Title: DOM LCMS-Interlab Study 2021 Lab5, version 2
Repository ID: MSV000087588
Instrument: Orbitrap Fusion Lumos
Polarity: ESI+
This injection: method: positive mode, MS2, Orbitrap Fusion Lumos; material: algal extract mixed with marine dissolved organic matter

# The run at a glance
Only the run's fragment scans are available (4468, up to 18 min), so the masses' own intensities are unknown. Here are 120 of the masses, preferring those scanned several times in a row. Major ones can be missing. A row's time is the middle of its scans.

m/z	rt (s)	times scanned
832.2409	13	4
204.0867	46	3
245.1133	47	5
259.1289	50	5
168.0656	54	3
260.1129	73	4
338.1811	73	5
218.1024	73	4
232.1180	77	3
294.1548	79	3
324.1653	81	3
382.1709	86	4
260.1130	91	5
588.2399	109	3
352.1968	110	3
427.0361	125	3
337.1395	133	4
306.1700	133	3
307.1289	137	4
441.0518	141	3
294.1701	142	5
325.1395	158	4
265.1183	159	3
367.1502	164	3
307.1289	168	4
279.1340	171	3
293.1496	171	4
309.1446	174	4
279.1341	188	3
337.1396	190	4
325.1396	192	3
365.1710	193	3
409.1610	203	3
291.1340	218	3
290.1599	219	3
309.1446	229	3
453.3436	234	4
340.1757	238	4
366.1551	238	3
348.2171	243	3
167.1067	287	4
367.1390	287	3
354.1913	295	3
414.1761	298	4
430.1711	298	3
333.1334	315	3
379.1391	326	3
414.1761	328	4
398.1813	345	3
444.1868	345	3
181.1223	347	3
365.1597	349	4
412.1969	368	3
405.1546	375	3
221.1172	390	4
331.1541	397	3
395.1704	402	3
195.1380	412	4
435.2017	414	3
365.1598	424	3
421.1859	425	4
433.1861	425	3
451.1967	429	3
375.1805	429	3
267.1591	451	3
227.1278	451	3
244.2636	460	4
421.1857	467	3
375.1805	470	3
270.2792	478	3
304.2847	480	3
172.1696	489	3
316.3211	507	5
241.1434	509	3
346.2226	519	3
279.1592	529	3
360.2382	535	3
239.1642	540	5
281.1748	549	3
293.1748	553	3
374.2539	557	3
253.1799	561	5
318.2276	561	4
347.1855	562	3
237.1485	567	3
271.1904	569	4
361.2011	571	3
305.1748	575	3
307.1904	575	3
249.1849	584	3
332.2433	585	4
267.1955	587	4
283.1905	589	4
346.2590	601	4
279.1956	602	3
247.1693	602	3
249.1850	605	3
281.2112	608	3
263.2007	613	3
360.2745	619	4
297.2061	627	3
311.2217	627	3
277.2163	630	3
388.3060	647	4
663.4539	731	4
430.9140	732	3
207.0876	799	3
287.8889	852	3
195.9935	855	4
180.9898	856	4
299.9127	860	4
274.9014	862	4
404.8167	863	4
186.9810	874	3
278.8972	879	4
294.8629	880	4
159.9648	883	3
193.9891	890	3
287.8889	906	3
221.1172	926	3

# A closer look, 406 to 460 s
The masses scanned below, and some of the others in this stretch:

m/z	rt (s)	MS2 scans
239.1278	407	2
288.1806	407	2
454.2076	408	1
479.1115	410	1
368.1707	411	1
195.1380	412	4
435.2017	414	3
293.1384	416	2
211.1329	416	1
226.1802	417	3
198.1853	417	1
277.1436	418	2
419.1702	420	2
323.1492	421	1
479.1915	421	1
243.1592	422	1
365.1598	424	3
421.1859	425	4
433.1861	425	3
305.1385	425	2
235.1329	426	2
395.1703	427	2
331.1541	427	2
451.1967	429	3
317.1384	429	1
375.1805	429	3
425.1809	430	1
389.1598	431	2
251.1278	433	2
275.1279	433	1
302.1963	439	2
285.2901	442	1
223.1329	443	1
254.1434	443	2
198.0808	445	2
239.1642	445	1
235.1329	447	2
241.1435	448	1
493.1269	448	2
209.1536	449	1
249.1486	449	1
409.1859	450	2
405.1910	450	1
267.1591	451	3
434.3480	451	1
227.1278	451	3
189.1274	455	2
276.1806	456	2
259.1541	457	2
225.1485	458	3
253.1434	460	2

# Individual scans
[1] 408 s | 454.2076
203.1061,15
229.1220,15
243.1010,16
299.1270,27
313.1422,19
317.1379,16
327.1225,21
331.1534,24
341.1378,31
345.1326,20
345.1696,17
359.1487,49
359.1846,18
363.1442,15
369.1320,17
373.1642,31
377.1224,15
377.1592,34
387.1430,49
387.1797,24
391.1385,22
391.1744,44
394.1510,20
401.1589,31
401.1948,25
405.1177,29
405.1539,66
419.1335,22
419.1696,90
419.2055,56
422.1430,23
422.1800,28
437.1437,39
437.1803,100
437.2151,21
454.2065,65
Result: Ion formula C22H32NO9+; adduct and structure open.
Peak assignments: m/z 203.1061 C13H15O2+; m/z 229.1220 C15H17O2+; m/z 243.1010 C15H15O3+; m/z 313.1422 C19H21O4+; m/z 317.1379 C18H21O5+; m/z 327.1225 C19H19O5+; m/z 331.1534 C19H23O5+; m/z 341.1378 C20H21O5+; m/z 345.1326 C19H21O6+; m/z 345.1696 C20H25O5+; m/z 359.1487 C20H23O6+; m/z 359.1846 C21H27O5+; m/z 369.1320 C21H21O6+; m/z 373.1642 C21H25O6+; m/z 377.1224 C19H21O8+; m/z 377.1592 C20H25O7+; m/z 387.1430 C21H23O7+; m/z 391.1385 C20H23O8+; m/z 391.1744 C21H27O7+; m/z 401.1589 C22H25O7+; m/z 405.1539 C21H25O8+; m/z 419.1696 C22H27O8+; m/z 422.1800 C21H28NO8+; m/z 437.1803 C22H29O9+; m/z 454.2065 C22H32NO9+ (precursor)

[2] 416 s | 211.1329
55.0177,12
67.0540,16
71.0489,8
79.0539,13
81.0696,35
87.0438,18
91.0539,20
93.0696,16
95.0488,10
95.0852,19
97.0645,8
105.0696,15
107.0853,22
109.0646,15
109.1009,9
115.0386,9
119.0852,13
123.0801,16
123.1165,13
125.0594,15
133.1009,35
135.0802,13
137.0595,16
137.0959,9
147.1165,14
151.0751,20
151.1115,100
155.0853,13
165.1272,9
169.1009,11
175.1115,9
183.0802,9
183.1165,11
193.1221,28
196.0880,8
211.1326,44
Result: Tentative: Jasmonic acid (C12H18O3, [M+H]+), CCC=CCC1C(=O)CCC1CC(=O)O, or a close isomer. Belongs to Fatty Acyls.
Peak assignments: m/z 67.0540 C5H7+; m/z 71.0489 C4H7O+; m/z 79.0539 C6H7+; m/z 81.0696 C6H9+; m/z 91.0539 C7H7+; m/z 93.0696 C7H9+; m/z 95.0488 C6H7O+; m/z 95.0852 C7H11+; m/z 97.0645 C6H9O+; m/z 105.0696 C8H9+; m/z 107.0853 C8H11+; m/z 109.0646 C7H9O+; m/z 109.1009 C8H13+; m/z 119.0852 C9H11+; m/z 123.0801 C8H11O+; m/z 123.1165 C9H15+; m/z 125.0594 C7H9O2+; m/z 133.1009 C10H13+; m/z 137.0595 C8H9O2+; m/z 147.1165 C11H15+; m/z 151.0751 C9H11O2+; m/z 151.1115 C10H15O+; m/z 165.1272 C11H17O+; m/z 175.1115 C12H15O+; m/z 193.1221 C12H17O2+; m/z 211.1326 C12H19O3+ (precursor)

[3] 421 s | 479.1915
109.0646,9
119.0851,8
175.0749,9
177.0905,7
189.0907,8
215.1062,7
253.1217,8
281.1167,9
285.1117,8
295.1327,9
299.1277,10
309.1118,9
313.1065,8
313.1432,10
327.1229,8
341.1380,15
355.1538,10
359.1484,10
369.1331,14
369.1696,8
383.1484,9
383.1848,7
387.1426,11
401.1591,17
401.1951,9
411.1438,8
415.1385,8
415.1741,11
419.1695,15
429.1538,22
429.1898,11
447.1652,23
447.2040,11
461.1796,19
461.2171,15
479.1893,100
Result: Ion C24H31O10+, likely [M+H]+ of C24H30O10; structure open.
Peak assignments: m/z 109.0646 C7H9O+; m/z 119.0851 C9H11+; m/z 175.0749 C11H11O2+; m/z 177.0905 C11H13O2+; m/z 189.0907 C12H13O2+; m/z 215.1062 C14H15O2+; m/z 253.1217 C17H17O2+; m/z 281.1167 C18H17O3+; m/z 285.1117 C17H17O4+; m/z 295.1327 C19H19O3+; m/z 299.1277 C18H19O4+; m/z 313.1065 C18H17O5+; m/z 313.1432 C19H21O4+; m/z 327.1229 C19H19O5+; m/z 341.1380 C20H21O5+; m/z 355.1538 C21H23O5+; m/z 359.1484 C20H23O6+; m/z 369.1331 C21H21O6+; m/z 369.1696 C22H25O5+; m/z 383.1484 C22H23O6+; m/z 383.1848 C23H27O5+; m/z 387.1426 C21H23O7+; m/z 401.1591 C22H25O7+; m/z 401.1951 C23H29O6+; m/z 411.1438 C23H23O7+; m/z 415.1385 C22H23O8+; m/z 415.1741 C23H27O7+; m/z 419.1695 C22H27O8+; m/z 429.1538 C23H25O8+; m/z 447.1652 C23H27O9+; m/z 461.1796 C24H29O9+; m/z 479.1893 C24H31O10+ (precursor)

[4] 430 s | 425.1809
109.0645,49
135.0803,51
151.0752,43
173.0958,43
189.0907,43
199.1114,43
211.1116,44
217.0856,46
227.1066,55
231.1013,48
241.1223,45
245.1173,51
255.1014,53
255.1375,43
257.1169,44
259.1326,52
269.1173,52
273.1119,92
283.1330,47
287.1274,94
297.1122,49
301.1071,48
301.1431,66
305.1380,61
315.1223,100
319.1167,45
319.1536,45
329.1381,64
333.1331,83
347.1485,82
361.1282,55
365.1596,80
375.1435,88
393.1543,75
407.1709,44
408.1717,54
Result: Ion C21H29O9+, likely [M+H]+ of C21H28O9; structure open.
Peak assignments: m/z 109.0645 C7H9O+; m/z 135.0803 C9H11O+; m/z 151.0752 C9H11O2+; m/z 173.0958 C12H13O+; m/z 189.0907 C12H13O2+; m/z 199.1114 C14H15O+; m/z 211.1116 C15H15O+; m/z 217.0856 C13H13O3+; m/z 227.1066 C15H15O2+; m/z 231.1013 C14H15O3+; m/z 241.1223 C16H17O2+; m/z 245.1173 C15H17O3+; m/z 255.1375 C17H19O2+; m/z 257.1169 C16H17O3+; m/z 259.1326 C16H19O3+; m/z 273.1119 C16H17O4+; m/z 283.1330 C18H19O3+; m/z 287.1274 C17H19O4+; m/z 297.1122 C18H17O4+; m/z 301.1431 C18H21O4+; m/z 305.1380 C17H21O5+; m/z 315.1223 C18H19O5+; m/z 319.1167 C17H19O6+; m/z 319.1536 C18H23O5+; m/z 329.1381 C19H21O5+; m/z 333.1331 C18H21O6+; m/z 347.1485 C19H23O6+; m/z 361.1282 C19H21O7+; m/z 365.1596 C19H25O7+; m/z 375.1435 C20H23O7+; m/z 393.1543 C20H25O8+

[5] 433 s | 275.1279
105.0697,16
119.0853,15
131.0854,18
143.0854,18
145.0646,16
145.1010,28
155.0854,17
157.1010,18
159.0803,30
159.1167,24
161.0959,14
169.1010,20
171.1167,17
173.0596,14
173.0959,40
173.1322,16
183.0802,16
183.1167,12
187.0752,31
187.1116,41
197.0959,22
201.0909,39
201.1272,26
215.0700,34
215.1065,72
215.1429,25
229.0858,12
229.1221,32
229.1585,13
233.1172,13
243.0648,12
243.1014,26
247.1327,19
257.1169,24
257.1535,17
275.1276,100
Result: Ion formula C16H19O4+; adduct and structure open.
Peak assignments: m/z 105.0697 C8H9+; m/z 119.0853 C9H11+; m/z 131.0854 C10H11+; m/z 143.0854 C11H11+; m/z 145.0646 C10H9O+; m/z 145.1010 C11H13+; m/z 155.0854 C12H11+; m/z 157.1010 C12H13+; m/z 159.0803 C11H11O+; m/z 159.1167 C12H15+; m/z 161.0959 C11H13O+; m/z 169.1010 C13H13+; m/z 171.1167 C13H15+; m/z 173.0596 C11H9O2+; m/z 173.0959 C12H13O+; m/z 173.1322 C13H17+; m/z 183.0802 C13H11O+; m/z 183.1167 C14H15+; m/z 187.0752 C12H11O2+; m/z 187.1116 C13H15O+; m/z 197.0959 C14H13O+; m/z 201.0909 C13H13O2+; m/z 201.1272 C14H17O+; m/z 215.0700 C13H11O3+; m/z 215.1065 C14H15O2+; m/z 229.0858 C14H13O3+; m/z 229.1221 C15H17O2+; m/z 233.1172 C14H17O3+; m/z 243.1014 C15H15O3+; m/z 247.1327 C15H19O3+; m/z 257.1169 C16H17O3+; m/z 275.1276 C16H19O4+ (precursor)

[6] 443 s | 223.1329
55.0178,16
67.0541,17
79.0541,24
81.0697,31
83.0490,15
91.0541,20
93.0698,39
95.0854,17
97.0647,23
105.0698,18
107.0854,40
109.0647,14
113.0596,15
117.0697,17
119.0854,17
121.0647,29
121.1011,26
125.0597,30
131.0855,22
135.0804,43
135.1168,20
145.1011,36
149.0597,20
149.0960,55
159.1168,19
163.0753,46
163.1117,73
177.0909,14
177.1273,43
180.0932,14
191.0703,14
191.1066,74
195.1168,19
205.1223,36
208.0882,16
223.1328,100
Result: Ion formula C13H19O3+; adduct and structure open. May be an in-source fragment.
Peak assignments: m/z 55.0178 C3H3O+; m/z 67.0541 C5H7+; m/z 79.0541 C6H7+; m/z 81.0697 C6H9+; m/z 83.0490 C5H7O+; m/z 91.0541 C7H7+; m/z 93.0698 C7H9+; m/z 95.0854 C7H11+; m/z 97.0647 C6H9O+; m/z 105.0698 C8H9+; m/z 107.0854 C8H11+; m/z 109.0647 C7H9O+; m/z 113.0596 C6H9O2+; m/z 117.0697 C9H9+; m/z 119.0854 C9H11+; m/z 121.0647 C8H9O+; m/z 121.1011 C9H13+; m/z 125.0597 C7H9O2+; m/z 131.0855 C10H11+; m/z 135.0804 C9H11O+; m/z 135.1168 C10H15+; m/z 145.1011 C11H13+; m/z 149.0597 C9H9O2+; m/z 149.0960 C10H13O+; m/z 159.1168 C12H15+; m/z 163.0753 C10H11O2+; m/z 163.1117 C11H15O+; m/z 177.0909 C11H13O2+; m/z 177.1273 C12H17O+; m/z 191.1066 C12H15O2+; m/z 205.1223 C13H17O2+; m/z 223.1328 C13H19O3+ (precursor)

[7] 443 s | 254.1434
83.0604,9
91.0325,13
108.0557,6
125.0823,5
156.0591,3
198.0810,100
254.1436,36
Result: Level 2: Irgarol | C11H19N5S | [M+H]+ | CSc1nc(NC2CC2)nc(NC(C)(C)C)n1. Class: Triazines.
Peak assignments: m/z 83.0604 C4H7N2+; m/z 91.0325 C2H7N2S+; m/z 108.0557 C5H6N3+; m/z 125.0823 C5H9N4+; m/z 156.0591 C6H10N3S+; m/z 198.0810 C7H12N5S+ (*Nc1nc(NC2CC2)nc(SC)n1); m/z 254.1436 C11H20N5S+ (precursor)

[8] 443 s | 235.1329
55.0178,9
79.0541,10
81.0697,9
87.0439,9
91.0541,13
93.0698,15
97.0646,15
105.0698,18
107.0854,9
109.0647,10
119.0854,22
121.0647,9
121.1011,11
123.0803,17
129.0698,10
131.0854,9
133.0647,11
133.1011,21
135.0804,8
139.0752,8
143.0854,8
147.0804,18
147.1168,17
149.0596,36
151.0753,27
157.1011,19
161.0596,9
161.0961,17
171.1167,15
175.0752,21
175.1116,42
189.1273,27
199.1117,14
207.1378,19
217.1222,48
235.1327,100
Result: Ion formula C14H19O3+; adduct and structure open.
Peak assignments: m/z 55.0178 C3H3O+; m/z 79.0541 C6H7+; m/z 81.0697 C6H9+; m/z 87.0439 C4H7O2+; m/z 91.0541 C7H7+; m/z 93.0698 C7H9+; m/z 97.0646 C6H9O+; m/z 105.0698 C8H9+; m/z 107.0854 C8H11+; m/z 109.0647 C7H9O+; m/z 119.0854 C9H11+; m/z 121.0647 C8H9O+; m/z 121.1011 C9H13+; m/z 123.0803 C8H11O+; m/z 129.0698 C10H9+; m/z 131.0854 C10H11+; m/z 133.0647 C9H9O+; m/z 133.1011 C10H13+; m/z 135.0804 C9H11O+; m/z 139.0752 C8H11O2+; m/z 143.0854 C11H11+; m/z 147.0804 C10H11O+; m/z 147.1168 C11H15+; m/z 149.0596 C9H9O2+; m/z 151.0753 C9H11O2+; m/z 157.1011 C12H13+; m/z 161.0596 C10H9O2+; m/z 161.0961 C11H13O+; m/z 171.1167 C13H15+; m/z 175.0752 C11H11O2+; m/z 175.1116 C12H15O+; m/z 189.1273 C13H17O+; m/z 199.1117 C14H15O+; m/z 207.1378 C13H19O2+; m/z 217.1222 C14H17O2+; m/z 235.1327 C14H19O3+ (precursor)

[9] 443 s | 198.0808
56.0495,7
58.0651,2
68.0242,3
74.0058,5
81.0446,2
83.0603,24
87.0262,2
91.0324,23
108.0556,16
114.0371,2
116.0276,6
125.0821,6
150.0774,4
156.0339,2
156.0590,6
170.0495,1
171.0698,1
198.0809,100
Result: Ion formula C7H12N5S+; adduct and structure open. Class: Triazines.
Peak assignments: m/z 56.0495 C3H6N+; m/z 58.0651 C3H8N+; m/z 74.0058 C2H4NS+; m/z 81.0446 C4H5N2+; m/z 83.0603 C4H7N2+; m/z 87.0262 C4H7S+; m/z 91.0324 C2H7N2S+; m/z 108.0556 C5H6N3+; m/z 114.0371 C5H8NS+; m/z 116.0276 C3H6N3S+; m/z 125.0821 C5H9N4+; m/z 150.0774 C6H8N5+; m/z 156.0590 C6H10N3S+; m/z 170.0495 C5H8N5S+; m/z 198.0809 C7H12N5S+ (precursor)

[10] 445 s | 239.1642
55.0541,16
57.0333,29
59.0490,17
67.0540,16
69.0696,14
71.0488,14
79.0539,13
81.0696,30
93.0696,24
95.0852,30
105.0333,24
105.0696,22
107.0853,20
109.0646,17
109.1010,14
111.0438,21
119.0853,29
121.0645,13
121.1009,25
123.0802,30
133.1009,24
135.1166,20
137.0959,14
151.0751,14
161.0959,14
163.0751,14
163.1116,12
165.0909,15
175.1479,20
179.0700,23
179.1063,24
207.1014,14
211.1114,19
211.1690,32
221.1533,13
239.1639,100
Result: Ion formula C14H23O3+; adduct and structure open.
Peak assignments: m/z 55.0541 C4H7+; m/z 57.0333 C3H5O+; m/z 59.0490 C3H7O+; m/z 67.0540 C5H7+; m/z 69.0696 C5H9+; m/z 71.0488 C4H7O+; m/z 79.0539 C6H7+; m/z 81.0696 C6H9+; m/z 93.0696 C7H9+; m/z 95.0852 C7H11+; m/z 105.0333 C7H5O+; m/z 105.0696 C8H9+; m/z 107.0853 C8H11+; m/z 109.0646 C7H9O+; m/z 109.1010 C8H13+; m/z 111.0438 C6H7O2+; m/z 119.0853 C9H11+; m/z 121.0645 C8H9O+; m/z 121.1009 C9H13+; m/z 123.0802 C8H11O+; m/z 133.1009 C10H13+; m/z 135.1166 C10H15+; m/z 137.0959 C9H13O+; m/z 151.0751 C9H11O2+; m/z 161.0959 C11H13O+; m/z 163.1116 C11H15O+; m/z 165.0909 C10H13O2+; m/z 175.1479 C13H19+; m/z 179.1063 C11H15O2+; m/z 211.1690 C13H23O2+; m/z 221.1533 C14H21O2+; m/z 239.1639 C14H23O3+ (precursor)

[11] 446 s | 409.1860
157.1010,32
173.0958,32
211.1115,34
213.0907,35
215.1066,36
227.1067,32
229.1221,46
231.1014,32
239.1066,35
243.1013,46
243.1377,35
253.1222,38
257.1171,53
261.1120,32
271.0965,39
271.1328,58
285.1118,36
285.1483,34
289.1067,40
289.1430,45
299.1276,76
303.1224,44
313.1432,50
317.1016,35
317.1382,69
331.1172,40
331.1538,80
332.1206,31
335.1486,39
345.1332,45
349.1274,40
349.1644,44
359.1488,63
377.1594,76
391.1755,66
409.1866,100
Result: Ion C21H29O8+, likely [M+H]+ of C21H28O8; structure open.
Peak assignments: m/z 157.1010 C12H13+; m/z 173.0958 C12H13O+; m/z 211.1115 C15H15O+; m/z 213.0907 C14H13O2+; m/z 215.1066 C14H15O2+; m/z 227.1067 C15H15O2+; m/z 229.1221 C15H17O2+; m/z 231.1014 C14H15O3+; m/z 243.1013 C15H15O3+; m/z 243.1377 C16H19O2+; m/z 257.1171 C16H17O3+; m/z 261.1120 C15H17O4+; m/z 271.1328 C17H19O3+; m/z 285.1483 C18H21O3+; m/z 289.1067 C16H17O5+; m/z 289.1430 C17H21O4+; m/z 299.1276 C18H19O4+; m/z 303.1224 C17H19O5+; m/z 313.1432 C19H21O4+; m/z 317.1382 C18H21O5+; m/z 331.1172 C18H19O6+; m/z 331.1538 C19H23O5+; m/z 335.1486 C18H23O6+; m/z 345.1332 C19H21O6+; m/z 349.1274 C18H21O7+; m/z 349.1644 C19H25O6+; m/z 359.1488 C20H23O6+; m/z 377.1594 C20H25O7+; m/z 409.1866 C21H29O8+ (precursor)

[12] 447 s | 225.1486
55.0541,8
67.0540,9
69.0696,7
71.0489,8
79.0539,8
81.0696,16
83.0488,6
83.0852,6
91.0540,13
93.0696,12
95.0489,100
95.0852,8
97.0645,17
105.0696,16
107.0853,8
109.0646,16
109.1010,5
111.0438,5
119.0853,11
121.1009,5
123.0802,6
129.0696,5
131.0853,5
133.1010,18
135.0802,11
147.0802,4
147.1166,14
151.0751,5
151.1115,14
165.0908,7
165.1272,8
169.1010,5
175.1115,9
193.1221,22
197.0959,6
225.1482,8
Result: Ion C13H21O3+, likely [M+H]+ of C13H20O3; structure open.
Peak assignments: m/z 55.0541 C4H7+; m/z 67.0540 C5H7+; m/z 69.0696 C5H9+; m/z 71.0489 C4H7O+; m/z 79.0539 C6H7+; m/z 81.0696 C6H9+; m/z 83.0488 C5H7O+; m/z 83.0852 C6H11+; m/z 91.0540 C7H7+; m/z 93.0696 C7H9+; m/z 95.0489 C6H7O+; m/z 95.0852 C7H11+; m/z 97.0645 C6H9O+; m/z 105.0696 C8H9+; m/z 107.0853 C8H11+; m/z 109.0646 C7H9O+; m/z 109.1010 C8H13+; m/z 111.0438 C6H7O2+; m/z 119.0853 C9H11+; m/z 121.1009 C9H13+; m/z 123.0802 C8H11O+; m/z 129.0696 C10H9+; m/z 131.0853 C10H11+; m/z 133.1010 C10H13+; m/z 135.0802 C9H11O+; m/z 147.0802 C10H11O+; m/z 147.1166 C11H15+; m/z 151.0751 C9H11O2+; m/z 151.1115 C10H15O+; m/z 165.0908 C10H13O2+; m/z 165.1272 C11H17O+; m/z 175.1115 C12H15O+; m/z 193.1221 C12H17O2+; m/z 225.1482 C13H21O3+ (precursor)

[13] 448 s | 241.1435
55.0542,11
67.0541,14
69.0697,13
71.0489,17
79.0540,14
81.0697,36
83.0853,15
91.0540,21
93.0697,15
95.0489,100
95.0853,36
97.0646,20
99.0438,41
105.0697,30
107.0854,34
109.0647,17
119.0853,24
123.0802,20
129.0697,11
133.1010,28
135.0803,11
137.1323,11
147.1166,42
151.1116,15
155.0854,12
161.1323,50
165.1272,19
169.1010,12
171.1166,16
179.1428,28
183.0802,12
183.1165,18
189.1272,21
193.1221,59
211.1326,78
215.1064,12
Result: Ion formula C13H21O4+; adduct and structure open.
Peak assignments: m/z 55.0542 C4H7+; m/z 67.0541 C5H7+; m/z 69.0697 C5H9+; m/z 71.0489 C4H7O+; m/z 79.0540 C6H7+; m/z 81.0697 C6H9+; m/z 83.0853 C6H11+; m/z 91.0540 C7H7+; m/z 93.0697 C7H9+; m/z 95.0489 C6H7O+; m/z 95.0853 C7H11+; m/z 97.0646 C6H9O+; m/z 99.0438 C5H7O2+; m/z 105.0697 C8H9+; m/z 107.0854 C8H11+; m/z 109.0647 C7H9O+; m/z 119.0853 C9H11+; m/z 123.0802 C8H11O+; m/z 129.0697 C10H9+; m/z 133.1010 C10H13+; m/z 135.0803 C9H11O+; m/z 137.1323 C10H17+; m/z 147.1166 C11H15+; m/z 151.1116 C10H15O+; m/z 155.0854 C12H11+; m/z 161.1323 C12H17+; m/z 165.1272 C11H17O+; m/z 169.1010 C13H13+; m/z 179.1428 C12H19O+; m/z 193.1221 C12H17O2+; m/z 211.1326 C12H19O3+

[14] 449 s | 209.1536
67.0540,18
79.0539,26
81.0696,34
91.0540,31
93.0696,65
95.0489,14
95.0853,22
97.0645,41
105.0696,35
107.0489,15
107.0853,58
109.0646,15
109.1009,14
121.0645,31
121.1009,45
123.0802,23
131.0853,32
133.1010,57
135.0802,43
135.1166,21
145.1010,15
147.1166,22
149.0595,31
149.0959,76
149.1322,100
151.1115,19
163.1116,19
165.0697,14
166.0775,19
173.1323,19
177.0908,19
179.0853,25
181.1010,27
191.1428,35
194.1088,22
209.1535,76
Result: Ion formula C13H21O2+; adduct and structure open.
Peak assignments: m/z 67.0540 C5H7+; m/z 79.0539 C6H7+; m/z 81.0696 C6H9+; m/z 91.0540 C7H7+; m/z 93.0696 C7H9+; m/z 95.0489 C6H7O+; m/z 95.0853 C7H11+; m/z 97.0645 C6H9O+; m/z 105.0696 C8H9+; m/z 107.0489 C7H7O+; m/z 107.0853 C8H11+; m/z 109.0646 C7H9O+; m/z 109.1009 C8H13+; m/z 121.0645 C8H9O+; m/z 121.1009 C9H13+; m/z 123.0802 C8H11O+; m/z 131.0853 C10H11+; m/z 133.1010 C10H13+; m/z 135.0802 C9H11O+; m/z 135.1166 C10H15+; m/z 145.1010 C11H13+; m/z 147.1166 C11H15+; m/z 149.0959 C10H13O+; m/z 149.1322 C11H17+; m/z 151.1115 C10H15O+; m/z 163.1116 C11H15O+; m/z 173.1323 C13H17+; m/z 191.1428 C13H19O+; m/z 209.1535 C13H21O2+ (precursor)

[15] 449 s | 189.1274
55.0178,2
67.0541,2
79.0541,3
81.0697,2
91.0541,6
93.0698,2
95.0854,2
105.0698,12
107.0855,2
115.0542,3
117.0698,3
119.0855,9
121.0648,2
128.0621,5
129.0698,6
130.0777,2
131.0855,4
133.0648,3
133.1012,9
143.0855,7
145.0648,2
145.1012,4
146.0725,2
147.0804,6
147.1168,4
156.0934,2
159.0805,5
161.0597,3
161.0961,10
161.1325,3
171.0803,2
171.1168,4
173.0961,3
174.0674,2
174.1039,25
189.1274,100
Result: Ion formula C13H17O+; adduct and structure open.
Peak assignments: m/z 55.0178 C3H3O+; m/z 67.0541 C5H7+; m/z 79.0541 C6H7+; m/z 81.0697 C6H9+; m/z 91.0541 C7H7+; m/z 93.0698 C7H9+; m/z 95.0854 C7H11+; m/z 105.0698 C8H9+; m/z 107.0855 C8H11+; m/z 115.0542 C9H7+; m/z 117.0698 C9H9+; m/z 119.0855 C9H11+; m/z 121.0648 C8H9O+; m/z 128.0621 C10H8+•; m/z 129.0698 C10H9+; m/z 131.0855 C10H11+; m/z 133.0648 C9H9O+; m/z 133.1012 C10H13+; m/z 143.0855 C11H11+; m/z 145.0648 C10H9O+; m/z 145.1012 C11H13+; m/z 147.0804 C10H11O+; m/z 147.1168 C11H15+; m/z 159.0805 C11H11O+; m/z 161.0961 C11H13O+; m/z 161.1325 C12H17+; m/z 171.1168 C13H15+; m/z 173.0961 C12H13O+; m/z 174.1039 C12H14O+•; m/z 189.1274 C13H17O+ (precursor)

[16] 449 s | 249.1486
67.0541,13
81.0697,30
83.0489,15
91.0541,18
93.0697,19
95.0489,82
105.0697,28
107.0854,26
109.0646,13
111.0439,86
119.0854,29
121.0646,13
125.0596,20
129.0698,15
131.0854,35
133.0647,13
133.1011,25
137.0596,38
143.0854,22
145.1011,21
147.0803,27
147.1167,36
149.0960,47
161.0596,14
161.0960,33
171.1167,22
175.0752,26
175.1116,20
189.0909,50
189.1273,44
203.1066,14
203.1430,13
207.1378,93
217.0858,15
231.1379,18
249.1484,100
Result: Ion formula C15H21O3+; adduct and structure open.
Peak assignments: m/z 67.0541 C5H7+; m/z 81.0697 C6H9+; m/z 83.0489 C5H7O+; m/z 91.0541 C7H7+; m/z 93.0697 C7H9+; m/z 95.0489 C6H7O+; m/z 105.0697 C8H9+; m/z 107.0854 C8H11+; m/z 109.0646 C7H9O+; m/z 111.0439 C6H7O2+; m/z 119.0854 C9H11+; m/z 121.0646 C8H9O+; m/z 125.0596 C7H9O2+; m/z 129.0698 C10H9+; m/z 131.0854 C10H11+; m/z 133.0647 C9H9O+; m/z 133.1011 C10H13+; m/z 137.0596 C8H9O2+; m/z 143.0854 C11H11+; m/z 145.1011 C11H13+; m/z 147.0803 C10H11O+; m/z 147.1167 C11H15+; m/z 149.0960 C10H13O+; m/z 161.0596 C10H9O2+; m/z 161.0960 C11H13O+; m/z 171.1167 C13H15+; m/z 175.0752 C11H11O2+; m/z 175.1116 C12H15O+; m/z 189.0909 C12H13O2+; m/z 189.1273 C13H17O+; m/z 203.1066 C13H15O2+; m/z 203.1430 C14H19O+; m/z 207.1378 C13H19O2+; m/z 231.1379 C15H19O2+; m/z 249.1484 C15H21O3+ (precursor)

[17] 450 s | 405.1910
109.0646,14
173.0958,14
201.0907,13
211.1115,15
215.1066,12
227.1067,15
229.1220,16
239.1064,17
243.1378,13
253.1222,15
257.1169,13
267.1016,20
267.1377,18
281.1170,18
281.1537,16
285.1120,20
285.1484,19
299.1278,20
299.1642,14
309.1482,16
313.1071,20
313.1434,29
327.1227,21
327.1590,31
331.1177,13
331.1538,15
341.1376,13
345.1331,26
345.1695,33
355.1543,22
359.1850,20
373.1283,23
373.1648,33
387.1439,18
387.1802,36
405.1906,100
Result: Ion formula C22H29O7+; adduct and structure open.
Peak assignments: m/z 109.0646 C7H9O+; m/z 173.0958 C12H13O+; m/z 201.0907 C13H13O2+; m/z 211.1115 C15H15O+; m/z 215.1066 C14H15O2+; m/z 227.1067 C15H15O2+; m/z 229.1220 C15H17O2+; m/z 239.1064 C16H15O2+; m/z 243.1378 C16H19O2+; m/z 253.1222 C17H17O2+; m/z 257.1169 C16H17O3+; m/z 267.1377 C18H19O2+; m/z 281.1537 C19H21O2+; m/z 285.1120 C17H17O4+; m/z 285.1484 C18H21O3+; m/z 299.1278 C18H19O4+; m/z 299.1642 C19H23O3+; m/z 309.1482 C20H21O3+; m/z 313.1434 C19H21O4+; m/z 327.1227 C19H19O5+; m/z 327.1590 C20H23O4+; m/z 331.1177 C18H19O6+; m/z 331.1538 C19H23O5+; m/z 341.1376 C20H21O5+; m/z 345.1331 C19H21O6+; m/z 345.1695 C20H25O5+; m/z 355.1543 C21H23O5+; m/z 359.1850 C21H27O5+; m/z 373.1648 C21H25O6+; m/z 387.1802 C22H27O6+; m/z 405.1906 C22H29O7+ (precursor)

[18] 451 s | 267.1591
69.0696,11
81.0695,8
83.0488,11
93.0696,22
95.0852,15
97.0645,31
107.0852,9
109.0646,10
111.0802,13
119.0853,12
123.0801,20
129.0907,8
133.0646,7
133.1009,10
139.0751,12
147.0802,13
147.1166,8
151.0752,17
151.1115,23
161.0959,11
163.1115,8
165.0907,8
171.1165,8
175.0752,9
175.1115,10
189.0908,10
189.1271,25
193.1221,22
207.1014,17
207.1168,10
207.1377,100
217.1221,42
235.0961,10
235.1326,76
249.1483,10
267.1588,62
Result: Ion formula C15H23O4+; adduct and structure open.
Peak assignments: m/z 69.0696 C5H9+; m/z 81.0695 C6H9+; m/z 83.0488 C5H7O+; m/z 93.0696 C7H9+; m/z 95.0852 C7H11+; m/z 97.0645 C6H9O+; m/z 107.0852 C8H11+; m/z 109.0646 C7H9O+; m/z 111.0802 C7H11O+; m/z 119.0853 C9H11+; m/z 123.0801 C8H11O+; m/z 129.0907 C7H13O2+; m/z 133.0646 C9H9O+; m/z 133.1009 C10H13+; m/z 139.0751 C8H11O2+; m/z 147.0802 C10H11O+; m/z 147.1166 C11H15+; m/z 151.0752 C9H11O2+; m/z 151.1115 C10H15O+; m/z 161.0959 C11H13O+; m/z 163.1115 C11H15O+; m/z 165.0907 C10H13O2+; m/z 171.1165 C13H15+; m/z 175.1115 C12H15O+; m/z 189.0908 C12H13O2+; m/z 189.1271 C13H17O+; m/z 193.1221 C12H17O2+; m/z 207.1014 C12H15O3+; m/z 207.1377 C13H19O2+; m/z 217.1221 C14H17O2+; m/z 235.1326 C14H19O3+; m/z 249.1483 C15H21O3+; m/z 267.1588 C15H23O4+ (precursor)

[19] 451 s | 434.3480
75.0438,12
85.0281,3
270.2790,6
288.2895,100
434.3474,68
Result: Ion formula C23H48NO6+; adduct and structure open.
Peak assignments: m/z 75.0438 C3H7O2+; m/z 270.2790 C17H36NO+; m/z 288.2895 C17H38NO2+; m/z 434.3474 C23H48NO6+ (precursor)

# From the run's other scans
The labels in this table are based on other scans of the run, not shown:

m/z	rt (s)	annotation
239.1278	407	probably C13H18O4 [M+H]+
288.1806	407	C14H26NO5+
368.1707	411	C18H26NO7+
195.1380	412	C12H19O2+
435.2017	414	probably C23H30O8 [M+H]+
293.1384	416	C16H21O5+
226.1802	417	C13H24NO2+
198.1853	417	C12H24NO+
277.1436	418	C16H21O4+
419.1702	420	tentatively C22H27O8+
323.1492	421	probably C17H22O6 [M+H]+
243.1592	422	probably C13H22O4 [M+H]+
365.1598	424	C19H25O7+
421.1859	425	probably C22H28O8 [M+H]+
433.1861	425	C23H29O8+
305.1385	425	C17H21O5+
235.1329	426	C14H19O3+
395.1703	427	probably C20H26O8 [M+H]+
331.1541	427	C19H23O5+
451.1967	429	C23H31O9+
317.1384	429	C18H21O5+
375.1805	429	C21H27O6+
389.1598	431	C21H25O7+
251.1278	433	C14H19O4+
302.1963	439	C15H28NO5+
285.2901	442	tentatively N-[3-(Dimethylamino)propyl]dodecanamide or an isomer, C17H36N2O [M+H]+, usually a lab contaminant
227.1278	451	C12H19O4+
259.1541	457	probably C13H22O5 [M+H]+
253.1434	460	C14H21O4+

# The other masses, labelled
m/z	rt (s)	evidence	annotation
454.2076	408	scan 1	C22H32NO9+
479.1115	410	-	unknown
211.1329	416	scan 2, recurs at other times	tentatively Jasmonic acid or an isomer, C12H18O3 [M+H]+ (perhaps background, or a peak's tail)
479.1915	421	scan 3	probably C24H30O10 [M+H]+
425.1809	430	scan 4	probably C21H28O9 [M+H]+
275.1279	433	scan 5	C16H19O4+
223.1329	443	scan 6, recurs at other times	C13H19O3+ (perhaps background, or a peak's tail)
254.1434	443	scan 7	putatively Irgarol, C11H19N5S [M+H]+
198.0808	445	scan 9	C7H12N5S+
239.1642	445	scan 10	C14H23O3+
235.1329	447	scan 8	C14H19O3+
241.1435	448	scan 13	C13H21O4+
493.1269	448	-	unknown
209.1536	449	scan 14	C13H21O2+
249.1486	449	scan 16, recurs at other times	C15H21O3+ (perhaps background, or a peak's tail)
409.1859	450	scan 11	probably C21H28O8 [M+H]+
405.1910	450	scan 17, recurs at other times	C22H29O7+ (perhaps background, or a peak's tail)
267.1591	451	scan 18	C15H23O4+
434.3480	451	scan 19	C23H48NO6+
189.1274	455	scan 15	C13H17O+
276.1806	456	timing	probably [M+NH4]+ of the molecule that gives 259.1541 (C13H22O5)
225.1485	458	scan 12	probably C13H20O3 [M+H]+

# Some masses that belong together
- At 457 s, 2 masses probably come from one molecule, C13H22O5: 259.1541 [M+H]+ and 276.1806 [M+NH4]+.